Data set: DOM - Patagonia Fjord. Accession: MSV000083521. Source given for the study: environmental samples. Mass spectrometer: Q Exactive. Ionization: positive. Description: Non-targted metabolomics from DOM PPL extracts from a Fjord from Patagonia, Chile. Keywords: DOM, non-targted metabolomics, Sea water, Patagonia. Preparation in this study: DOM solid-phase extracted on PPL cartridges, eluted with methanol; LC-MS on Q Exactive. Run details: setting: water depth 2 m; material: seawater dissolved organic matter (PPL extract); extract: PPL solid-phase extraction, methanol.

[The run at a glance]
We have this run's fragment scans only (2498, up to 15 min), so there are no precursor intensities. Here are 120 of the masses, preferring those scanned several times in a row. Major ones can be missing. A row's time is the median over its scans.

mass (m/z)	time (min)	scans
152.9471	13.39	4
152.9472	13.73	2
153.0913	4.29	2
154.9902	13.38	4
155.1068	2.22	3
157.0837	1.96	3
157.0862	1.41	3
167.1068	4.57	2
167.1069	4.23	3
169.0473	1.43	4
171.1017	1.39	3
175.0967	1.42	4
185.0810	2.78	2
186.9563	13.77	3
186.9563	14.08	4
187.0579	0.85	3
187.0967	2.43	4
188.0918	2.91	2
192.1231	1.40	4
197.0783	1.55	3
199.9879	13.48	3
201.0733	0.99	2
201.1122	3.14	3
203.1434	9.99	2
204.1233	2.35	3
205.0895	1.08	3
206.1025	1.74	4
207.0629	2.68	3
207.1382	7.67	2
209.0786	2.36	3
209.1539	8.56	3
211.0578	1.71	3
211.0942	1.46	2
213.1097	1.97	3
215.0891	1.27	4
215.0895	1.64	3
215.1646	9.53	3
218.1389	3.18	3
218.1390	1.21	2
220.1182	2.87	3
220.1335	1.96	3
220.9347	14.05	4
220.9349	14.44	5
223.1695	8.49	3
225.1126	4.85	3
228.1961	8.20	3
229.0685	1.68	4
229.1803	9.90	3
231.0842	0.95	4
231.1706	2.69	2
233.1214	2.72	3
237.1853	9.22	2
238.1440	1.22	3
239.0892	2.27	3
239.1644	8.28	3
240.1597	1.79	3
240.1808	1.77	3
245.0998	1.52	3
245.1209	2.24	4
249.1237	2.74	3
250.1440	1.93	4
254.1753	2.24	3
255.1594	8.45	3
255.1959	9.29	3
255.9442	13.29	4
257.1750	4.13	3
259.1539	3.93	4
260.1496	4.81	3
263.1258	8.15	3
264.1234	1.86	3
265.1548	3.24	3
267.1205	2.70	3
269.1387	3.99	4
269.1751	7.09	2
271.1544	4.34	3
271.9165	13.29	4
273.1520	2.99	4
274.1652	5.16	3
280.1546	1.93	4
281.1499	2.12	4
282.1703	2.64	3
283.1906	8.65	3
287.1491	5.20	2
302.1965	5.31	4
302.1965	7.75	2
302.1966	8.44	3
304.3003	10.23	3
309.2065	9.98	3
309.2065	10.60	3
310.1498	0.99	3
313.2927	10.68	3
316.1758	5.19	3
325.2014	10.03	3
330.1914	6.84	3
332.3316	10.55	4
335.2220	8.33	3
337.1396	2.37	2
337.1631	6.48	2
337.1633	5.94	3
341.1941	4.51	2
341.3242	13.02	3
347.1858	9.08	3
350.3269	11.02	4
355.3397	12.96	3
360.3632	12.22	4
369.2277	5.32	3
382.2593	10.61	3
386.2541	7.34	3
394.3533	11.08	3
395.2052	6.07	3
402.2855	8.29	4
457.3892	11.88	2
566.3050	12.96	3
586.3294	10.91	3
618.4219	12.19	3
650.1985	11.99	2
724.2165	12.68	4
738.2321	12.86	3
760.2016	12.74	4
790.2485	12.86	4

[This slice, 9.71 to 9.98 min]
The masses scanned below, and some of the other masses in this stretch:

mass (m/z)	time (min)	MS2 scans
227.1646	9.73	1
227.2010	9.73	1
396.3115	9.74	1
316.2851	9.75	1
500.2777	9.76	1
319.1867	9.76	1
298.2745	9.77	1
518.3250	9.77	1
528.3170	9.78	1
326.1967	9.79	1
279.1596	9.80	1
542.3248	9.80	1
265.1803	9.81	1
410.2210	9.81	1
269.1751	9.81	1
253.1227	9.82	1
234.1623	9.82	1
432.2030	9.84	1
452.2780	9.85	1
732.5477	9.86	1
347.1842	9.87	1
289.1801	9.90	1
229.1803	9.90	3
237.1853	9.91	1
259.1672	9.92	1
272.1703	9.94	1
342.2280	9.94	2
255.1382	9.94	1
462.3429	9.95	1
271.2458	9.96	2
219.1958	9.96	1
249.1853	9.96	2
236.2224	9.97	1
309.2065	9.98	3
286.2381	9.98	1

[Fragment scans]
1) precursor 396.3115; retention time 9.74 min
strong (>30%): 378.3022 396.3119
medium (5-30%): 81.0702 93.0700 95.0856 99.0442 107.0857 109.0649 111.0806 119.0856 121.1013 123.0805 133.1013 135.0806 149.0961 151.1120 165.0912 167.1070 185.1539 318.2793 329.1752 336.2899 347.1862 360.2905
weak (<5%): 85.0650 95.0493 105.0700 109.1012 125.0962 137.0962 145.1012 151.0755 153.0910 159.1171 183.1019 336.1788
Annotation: The ion is C23H42NO4+.
Peak assignments:
- 396.3119 precursor
- 360.2905 C23H38NO2+ (loss of 2 H2O)
- 336.2899 C21H38NO2+ (loss of C2H4O2)
- 318.2793 C21H36NO+ (loss of C2H6O3)
- 185.1539 C11H21O2+
- 183.1019 C10H15O3+
- 167.1070 C10H15O2+
- 165.0912 C10H13O2+
- 159.1171 C12H15+
- 153.0910 C9H13O2+
- 151.1120 C10H15O+
- 151.0755 C9H11O2+
- 145.1012 C11H13+
- 137.0962 C9H13O+
- 125.0962 C8H13O+
- 119.0856 C9H11+
- 111.0806 C7H11O+
- 109.1012 C8H13+
- 109.0649 C7H9O+
- 107.0857 C8H11+
- 105.0700 C8H9+
- 99.0442 C5H7O2+
- 95.0856 C7H11+
- 95.0493 C6H7O+
- 93.0700 C7H9+
- 85.0650 C5H9O+
- 81.0702 C6H9+

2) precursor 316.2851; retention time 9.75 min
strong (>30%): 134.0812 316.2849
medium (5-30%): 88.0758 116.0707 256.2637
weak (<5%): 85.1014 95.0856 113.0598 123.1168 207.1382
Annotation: The ion is C18H38NO3+.
Peak assignments:
- 316.2849 precursor
- 256.2637 C16H34NO+ (loss of C2H4O2)
- 134.0812 C5H12NO3+
- 123.1168 C9H15+
- 116.0707 C5H10NO2+
- 88.0758 C4H10NO+
- 85.1014 C6H13+

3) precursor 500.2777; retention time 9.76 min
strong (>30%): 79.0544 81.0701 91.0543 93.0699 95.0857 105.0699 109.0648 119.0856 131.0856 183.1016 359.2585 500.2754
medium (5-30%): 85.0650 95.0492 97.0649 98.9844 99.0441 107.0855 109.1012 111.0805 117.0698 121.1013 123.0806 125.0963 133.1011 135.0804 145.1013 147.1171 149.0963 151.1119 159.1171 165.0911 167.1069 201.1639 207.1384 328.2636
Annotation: [M+H]+ of LPE 20:5, C25H42NO7P (rule-based lipid annotation). Double-bond position and branching are not determined.
Peak assignments:
- 500.2754 precursor
- 359.2585 C23H35O3+
- 328.2636 C22H34NO+
- 207.1384 C13H19O2+
- 201.1639 C15H21+
- 183.1016 C10H15O3+
- 167.1069 C10H15O2+
- 165.0911 C10H13O2+
- 159.1171 C12H15+
- 151.1119 C10H15O+
- 147.1171 C11H15+
- 145.1013 C11H13+
- 131.0856 C10H11+
- 125.0963 C8H13O+
- 119.0856 C9H11+
- 117.0698 C9H9+
- 111.0805 C7H11O+
- 109.1012 C8H13+
- 109.0648 C7H9O+
- 107.0855 C8H11+
- 105.0699 C8H9+
- 99.0441 C5H7O2+
- 98.9844 H4O4P+
- 97.0649 C6H9O+
- 95.0857 C7H11+
- 95.0492 C6H7O+
- 93.0699 C7H9+
- 91.0543 C7H7+
- 85.0650 C5H9O+
- 81.0701 C6H9+
- 79.0544 C6H7+

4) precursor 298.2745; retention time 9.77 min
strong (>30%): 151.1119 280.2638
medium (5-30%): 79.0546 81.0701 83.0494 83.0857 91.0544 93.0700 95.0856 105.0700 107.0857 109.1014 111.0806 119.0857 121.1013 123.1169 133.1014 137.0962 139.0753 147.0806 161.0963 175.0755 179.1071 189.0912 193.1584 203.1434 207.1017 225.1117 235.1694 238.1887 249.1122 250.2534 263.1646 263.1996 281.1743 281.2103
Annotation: The ion is C18H36NO2+.
Peak assignments:
- 280.2638 C18H34NO+ (loss of H2O)
- 250.2534 C17H32N+ (loss of CH4O2)
- 151.1119 C10H15O+
- 139.0753 C8H11O2+
- 137.0962 C9H13O+
- 123.1169 C9H15+
- 119.0857 C9H11+
- 111.0806 C7H11O+
- 109.1014 C8H13+
- 107.0857 C8H11+
- 105.0700 C8H9+
- 95.0856 C7H11+
- 93.0700 C7H9+
- 91.0544 C7H7+
- 83.0857 C6H11+
- 83.0494 C5H7O+
- 81.0701 C6H9+
- 79.0546 C6H7+
Possible structures for C18H35NO2 [M+H]+ (probability):
- Lepadin D, CCCC(O)CCCCC1CCCC2NC(C)C(O)CC12 5%
- Cassine, CC(=O)CCCCCCCCCCC1CCC(O)C(C)N1 4%
- none of these 91%

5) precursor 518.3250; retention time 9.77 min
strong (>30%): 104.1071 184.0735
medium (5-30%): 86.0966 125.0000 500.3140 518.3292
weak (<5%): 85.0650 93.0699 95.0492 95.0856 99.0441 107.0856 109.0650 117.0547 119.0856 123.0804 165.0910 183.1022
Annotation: Fragments are those of a lysophosphatidylcholine. Mass fits LPC 18:3, C26H48NO7P, as [M+H]+.
Peak assignments:
- 518.3292 precursor
- 500.3140 C26H47NO6P+ (loss of H2O)
- 184.0735 C5H15NO4P+
- 125.0000 C2H6O4P+
- 109.0650 C7H9O+
- 104.1071 C5H14NO+
- 99.0441 C5H7O2+
- 86.0966 C5H12N+

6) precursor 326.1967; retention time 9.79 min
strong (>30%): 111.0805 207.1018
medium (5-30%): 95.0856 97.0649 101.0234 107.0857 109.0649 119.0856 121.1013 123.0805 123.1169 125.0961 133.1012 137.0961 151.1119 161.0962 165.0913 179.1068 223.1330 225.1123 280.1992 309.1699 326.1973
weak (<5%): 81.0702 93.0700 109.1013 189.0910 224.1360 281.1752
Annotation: Tentative composition C17H28NO5+.
Peak assignments:
- 326.1973 precursor
- 309.1699 C17H25O5+ (loss of NH3)
- 225.1123 C12H17O4+
- 223.1330 C13H19O3+
- 207.1018 C12H15O3+
- 179.1068 C11H15O2+
- 165.0913 C10H13O2+
- 161.0962 C11H13O+
- 151.1119 C10H15O+
- 137.0961 C9H13O+
- 125.0961 C8H13O+
- 123.1169 C9H15+
- 119.0856 C9H11+
- 111.0805 C7H11O+
- 109.0649 C7H9O+
- 107.0857 C8H11+
- 101.0234 C4H5O3+
- 97.0649 C6H9O+
- 95.0856 C7H11+

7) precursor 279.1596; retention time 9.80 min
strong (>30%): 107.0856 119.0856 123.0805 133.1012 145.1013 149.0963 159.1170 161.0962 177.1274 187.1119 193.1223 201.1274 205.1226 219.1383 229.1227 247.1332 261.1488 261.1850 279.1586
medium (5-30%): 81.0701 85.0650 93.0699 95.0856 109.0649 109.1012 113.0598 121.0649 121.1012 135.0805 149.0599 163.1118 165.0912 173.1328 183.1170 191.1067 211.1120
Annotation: Level 3: related to the [M+H-H2O]+ ion of artemisinin, CC1CCC2C(C)C(=O)OC3OC4(C)CCC1C32OO4, with +CH2 (+14.0157 Da). That gives C16H23O4+. Suggests one more CH2 (methylated form or homolog). Treat the relationship as a lead only.
Peak assignments:
- 279.1586 precursor
- 261.1488 C16H21O3+ (loss of H2O)
- 247.1332 C15H19O3+ (loss of CH4O)
- 229.1227 C15H17O2+
- 219.1383 C14H19O2+ (loss of C2H4O2)
- 211.1120 C15H15O+
- 205.1226 C13H17O2+ (loss of C3H6O2)
- 201.1274 C14H17O+ (loss of C2H6O3)
- 193.1223 C12H17O2+ (loss of C4H6O2)
- 191.1067 C12H15O2+ (loss of C4H8O2)
- 187.1119 C13H15O+ (loss of C3H8O3)
- 183.1170 C14H15+
- 177.1274 C12H17O+
- 173.1328 C13H17+
- 165.0912 C10H13O2+
- 163.1118 C11H15O+
- 161.0962 C11H13O+
- 159.1170 C12H15+
- 145.1013 C11H13+
- 121.0649 C8H9O+
- 119.0856 C9H11+
- 113.0598 C6H9O2+
- 109.1012 C8H13+
- 109.0649 C7H9O+
- 107.0856 C8H11+
- 95.0856 C7H11+
- 93.0699 C7H9+
- 85.0650 C5H9O+
- 81.0701 C6H9+

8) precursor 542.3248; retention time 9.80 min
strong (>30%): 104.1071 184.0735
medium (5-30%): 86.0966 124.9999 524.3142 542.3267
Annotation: LPC 20:5, C28H48NO7P, [M+H]+; lysophosphatidylcholine by its class-specific fragments.
Peak assignments:
- 542.3267 precursor
- 524.3142 C28H47NO6P+ (loss of H2O)
- 184.0735 C5H15NO4P+
- 124.9999 C2H6O4P+
- 104.1071 C5H14NO+
- 86.0966 C5H12N+

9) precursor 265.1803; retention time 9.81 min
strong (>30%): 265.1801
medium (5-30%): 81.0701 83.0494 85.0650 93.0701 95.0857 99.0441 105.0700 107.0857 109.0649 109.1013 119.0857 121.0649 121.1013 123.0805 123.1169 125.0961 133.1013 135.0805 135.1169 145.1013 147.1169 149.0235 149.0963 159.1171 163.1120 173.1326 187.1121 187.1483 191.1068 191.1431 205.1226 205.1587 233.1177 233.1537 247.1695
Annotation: The ion is C16H25O3+.
Peak assignments:
- 265.1801 precursor
- 247.1695 C16H23O2+ (loss of H2O)
- 233.1537 C15H21O2+ (loss of CH4O)
- 205.1587 C14H21O+ (loss of C2H4O2)
- 205.1226 C13H17O2+ (loss of C3H8O)
- 191.1431 C13H19O+ (loss of C3H6O2)
- 191.1068 C12H15O2+ (loss of C4H10O)
- 187.1483 C14H19+ (loss of C2H6O3)
- 187.1121 C13H15O+
- 173.1326 C13H17+ (loss of C3H8O3)
- 163.1120 C11H15O+
- 159.1171 C12H15+
- 147.1169 C11H15+
- 145.1013 C11H13+
- 135.1169 C10H15+
- 125.0961 C8H13O+
- 123.1169 C9H15+
- 121.0649 C8H9O+
- 119.0857 C9H11+
- 109.1013 C8H13+
- 109.0649 C7H9O+
- 107.0857 C8H11+
- 105.0700 C8H9+
- 99.0441 C5H7O2+
- 95.0857 C7H11+
- 93.0701 C7H9+
- 85.0650 C5H9O+
- 83.0494 C5H7O+
- 81.0701 C6H9+

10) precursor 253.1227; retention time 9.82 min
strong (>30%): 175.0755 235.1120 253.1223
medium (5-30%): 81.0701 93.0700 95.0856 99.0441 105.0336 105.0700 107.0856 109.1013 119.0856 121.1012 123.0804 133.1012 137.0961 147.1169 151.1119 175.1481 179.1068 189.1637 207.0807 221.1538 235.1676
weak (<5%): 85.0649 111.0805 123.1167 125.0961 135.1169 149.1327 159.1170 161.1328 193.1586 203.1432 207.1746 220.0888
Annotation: Likely formula C17H16O2 ([M+H]+, ion C17H17O2+).
Peak assignments:
- 253.1223 precursor
- 235.1120 C17H15O+ (loss of H2O)
- 207.0807 C15H11O+ (loss of C2H6O)
- 175.0755 C11H11O2+ (loss of C6H6)
- 137.0961 C9H13O+
- 119.0856 C9H11+
- 107.0856 C8H11+
- 105.0700 C8H9+
- 105.0336 C7H5O+
- 99.0441 C5H7O2+
- 95.0856 C7H11+
- 93.0700 C7H9+
- 81.0701 C6H9+

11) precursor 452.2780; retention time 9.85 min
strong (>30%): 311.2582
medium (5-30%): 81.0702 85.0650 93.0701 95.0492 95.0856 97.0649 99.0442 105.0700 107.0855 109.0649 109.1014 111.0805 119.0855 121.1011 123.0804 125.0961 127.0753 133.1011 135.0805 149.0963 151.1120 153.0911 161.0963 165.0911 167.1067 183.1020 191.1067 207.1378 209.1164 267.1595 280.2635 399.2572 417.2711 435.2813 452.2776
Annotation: Fragments are those of a lysophosphatidylethanolamine. Mass fits LPE 16:1, C21H42NO7P, as [M+H]+. The chain is known only by its carbons and double bonds.
Peak assignments:
- 452.2776 precursor
- 311.2582 C19H35O3+
- 280.2635 C18H34NO+
- 209.1164 C12H17O3+
- 207.1378 C13H19O2+
- 191.1067 C12H15O2+
- 183.1020 C10H15O3+
- 167.1067 C10H15O2+
- 165.0911 C10H13O2+
- 161.0963 C11H13O+
- 153.0911 C9H13O2+
- 151.1120 C10H15O+
- 127.0753 C7H11O2+
- 125.0961 C8H13O+
- 119.0855 C9H11+
- 111.0805 C7H11O+
- 109.1014 C8H13+
- 109.0649 C7H9O+
- 107.0855 C8H11+
- 105.0700 C8H9+
- 99.0442 C5H7O2+
- 97.0649 C6H9O+
- 95.0856 C7H11+
- 95.0492 C6H7O+
- 93.0701 C7H9+
- 85.0650 C5H9O+
- 81.0702 C6H9+

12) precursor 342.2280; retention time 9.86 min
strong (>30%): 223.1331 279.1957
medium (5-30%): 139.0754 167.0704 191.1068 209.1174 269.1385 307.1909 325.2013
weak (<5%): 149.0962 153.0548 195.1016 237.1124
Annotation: The ion is C18H32NO5+.
Peak assignments:
- 325.2013 C18H29O5+ (loss of NH3)
- 307.1909 C18H27O4+ (loss of H2O + NH3)
- 279.1957 C17H27O3+ (loss of CH5NO2)
- 269.1385 C14H21O5+ (loss of C4H11N)
- 223.1331 C13H19O3+
- 209.1174 C12H17O3+
- 167.0704 C9H11O3+
- 139.0754 C8H11O2+

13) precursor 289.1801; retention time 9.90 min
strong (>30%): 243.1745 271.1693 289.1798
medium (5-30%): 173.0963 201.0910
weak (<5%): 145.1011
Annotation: Likely formula C18H24O3 ([M+H]+, ion C18H25O3+).
Peak assignments:
- 289.1798 precursor
- 271.1693 C18H23O2+ (loss of H2O)
- 243.1745 C17H23O+ (loss of CH2O2)
- 201.0910 C13H13O2+ (loss of C5H12O)
- 173.0963 C12H13O+

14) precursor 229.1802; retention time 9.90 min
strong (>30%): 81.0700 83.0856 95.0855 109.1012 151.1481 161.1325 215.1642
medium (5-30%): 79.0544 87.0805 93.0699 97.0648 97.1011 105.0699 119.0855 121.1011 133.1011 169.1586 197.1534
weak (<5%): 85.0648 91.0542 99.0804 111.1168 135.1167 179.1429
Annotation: Likely formula C13H24O3 ([M+H]+, ion C13H25O3+). Class: Fatty Acyls.
Peak assignments:
- 215.1642 C12H23O3+ (loss of CH2)
- 197.1534 C12H21O2+ (loss of CH4O)
- 169.1586 C11H21O+ (loss of C2H4O2)
- 161.1325 C12H17+
- 151.1481 C11H19+ (loss of C2H6O3)
- 135.1167 C10H15+
- 119.0855 C9H11+
- 111.1168 C8H15+
- 109.1012 C8H13+
- 105.0699 C8H9+
- 97.1011 C7H13+
- 97.0648 C6H9O+
- 95.0855 C7H11+
- 93.0699 C7H9+
- 87.0805 C5H11O+
- 85.0648 C5H9O+
- 83.0856 C6H11+
- 81.0700 C6H9+
- 79.0544 C6H7+

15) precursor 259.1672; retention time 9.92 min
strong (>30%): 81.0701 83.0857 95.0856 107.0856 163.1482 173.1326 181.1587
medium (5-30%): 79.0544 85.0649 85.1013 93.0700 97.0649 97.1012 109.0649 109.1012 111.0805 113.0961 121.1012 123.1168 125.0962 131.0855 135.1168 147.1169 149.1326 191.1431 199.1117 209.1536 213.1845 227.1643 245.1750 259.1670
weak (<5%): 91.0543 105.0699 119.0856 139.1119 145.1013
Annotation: Likely formula C15H24O2 ([M+Na]+, ion C15H24NaO2+).
Peak assignments:
- 259.1670 precursor
- 209.1536 C13H21O2+ (loss of C2H3Na)
- 191.1431 C13H19O+ (loss of C2H5NaO)
- 181.1587 C12H21O+ (loss of C3H3NaO)
- 173.1326 C13H17+
- 163.1482 C12H19+ (loss of C3H5NaO2)
- 149.1326 C11H17+
- 147.1169 C11H15+
- 145.1013 C11H13+
- 139.1119 C9H15O+
- 135.1168 C10H15+
- 131.0855 C10H11+
- 125.0962 C8H13O+
- 123.1168 C9H15+
- 113.0961 C7H13O+
- 111.0805 C7H11O+
- 109.1012 C8H13+
- 109.0649 C7H9O+
- 107.0856 C8H11+
- 105.0699 C8H9+
- 97.1012 C7H13+
- 97.0649 C6H9O+
- 95.0856 C7H11+
- 93.0700 C7H9+
- 91.0543 C7H7+
- 85.1013 C6H13+
- 85.0649 C5H9O+
- 83.0857 C6H11+
- 81.0701 C6H9+
- 79.0544 C6H7+

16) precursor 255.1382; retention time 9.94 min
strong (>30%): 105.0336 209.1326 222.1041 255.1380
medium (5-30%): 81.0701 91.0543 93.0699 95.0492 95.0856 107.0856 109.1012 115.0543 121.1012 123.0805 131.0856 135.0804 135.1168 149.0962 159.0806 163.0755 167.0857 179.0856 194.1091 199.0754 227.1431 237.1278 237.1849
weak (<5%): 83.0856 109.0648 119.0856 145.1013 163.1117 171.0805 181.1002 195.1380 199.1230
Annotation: The ion is C17H19O2+.
Peak assignments:
- 255.1380 precursor
- 237.1278 C17H17O+ (loss of H2O)
- 227.1431 C16H19O+ (loss of CO)
- 222.1041 C16H14O+•
- 209.1326 C16H17+ (loss of CH2O2)
- 199.0754 C13H11O2+ (loss of C4H8)
- 194.1091 C15H14+•
- 179.0856 C14H11+ (loss of C3H8O2)
- 171.0805 C12H11O+ (loss of C5H8O)
- 167.0857 C13H11+ (loss of C4H8O2)
- 163.1117 C11H15O+ (loss of C6H4O)
- 163.0755 C10H11O2+ (loss of C7H8)
- 159.0806 C11H11O+ (loss of C6H8O)
- 145.1013 C11H13+
- 135.1168 C10H15+
- 131.0856 C10H11+
- 119.0856 C9H11+
- 115.0543 C9H7+
- 109.1012 C8H13+
- 109.0648 C7H9O+
- 107.0856 C8H11+
- 105.0336 C7H5O+
- 95.0856 C7H11+
- 95.0492 C6H7O+
- 93.0699 C7H9+
- 91.0543 C7H7+
- 83.0856 C6H11+
- 81.0701 C6H9+

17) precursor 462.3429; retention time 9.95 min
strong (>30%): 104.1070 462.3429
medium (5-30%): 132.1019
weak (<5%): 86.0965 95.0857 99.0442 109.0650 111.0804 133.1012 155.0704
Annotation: Tentatively LDGCC 14:0, CCCCCCCCCCCCCC(=O)OCC(O)COC(OCC[N+](C)(C)C)C(=O)[O-] or a related isomer (C24H47NO7, [M+H]+).
Peak assignments:
- 462.3429 precursor
- 132.1019 C6H14NO2+
- 104.1070 C5H14NO+
- 86.0965 C5H12N+
Possible structures for C24H47NO7 [M+H]+ (probability):
- LDGCC 14:0, CCCCCCCCCCCCCC(=O)OCC(O)COC(OCC[N+](C)(C)C)C(=O)[O-] 43%
- none of these 57%

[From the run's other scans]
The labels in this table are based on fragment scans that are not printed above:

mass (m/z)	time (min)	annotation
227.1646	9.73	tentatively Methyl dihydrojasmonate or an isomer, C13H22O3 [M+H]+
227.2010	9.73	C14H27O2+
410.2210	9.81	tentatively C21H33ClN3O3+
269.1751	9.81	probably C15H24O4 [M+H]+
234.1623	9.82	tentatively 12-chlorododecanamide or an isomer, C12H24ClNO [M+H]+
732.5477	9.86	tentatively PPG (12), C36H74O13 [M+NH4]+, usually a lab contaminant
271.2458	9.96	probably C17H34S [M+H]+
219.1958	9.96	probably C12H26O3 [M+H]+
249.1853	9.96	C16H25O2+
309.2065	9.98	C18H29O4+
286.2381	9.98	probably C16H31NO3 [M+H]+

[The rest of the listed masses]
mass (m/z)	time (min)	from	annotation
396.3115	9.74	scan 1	C23H42NO4+
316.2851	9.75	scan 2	C18H38NO3+
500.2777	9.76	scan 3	LPE 20:5, C25H42NO7P [M+H]+
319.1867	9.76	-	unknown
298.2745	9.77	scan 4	C18H36NO2+
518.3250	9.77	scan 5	LPC 18:3, C26H48NO7P [M+H]+
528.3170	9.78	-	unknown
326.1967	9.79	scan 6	tentatively C17H28NO5+
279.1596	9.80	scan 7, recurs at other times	C16H23O4+ (perhaps background, or a peak's tail)
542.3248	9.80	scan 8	LPC 20:5, C28H48NO7P [M+H]+
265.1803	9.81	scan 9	C16H25O3+
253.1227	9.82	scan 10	probably C17H16O2 [M+H]+
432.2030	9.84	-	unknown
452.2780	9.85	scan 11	LPE 16:1, C21H42NO7P [M+H]+
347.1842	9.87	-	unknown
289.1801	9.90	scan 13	probably C18H24O3 [M+H]+
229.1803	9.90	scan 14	probably C13H24O3 [M+H]+
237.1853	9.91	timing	probably [M+H]+ of the molecule that gives 259.1672 (C15H24O2)
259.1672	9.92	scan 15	probably C15H24O2 [M+Na]+
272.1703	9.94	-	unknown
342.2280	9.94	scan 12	C18H32NO5+
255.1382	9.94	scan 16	C17H19O2+
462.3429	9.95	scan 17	tentatively LDGCC 14:0 or an isomer, C24H47NO7 [M+H]+
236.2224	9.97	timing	probably [M+NH4]+ of the molecule that gives 219.1958 (C12H26O3)

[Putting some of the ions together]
- At 9.92 min, 2 masses probably come from one molecule, C15H24O2: 259.1672 [M+Na]+ and 237.1853 [M+H]+.
- At 9.96 min, 2 masses probably come from one molecule, C12H26O3: 219.1958 [M+H]+ and 236.2224 [M+NH4]+.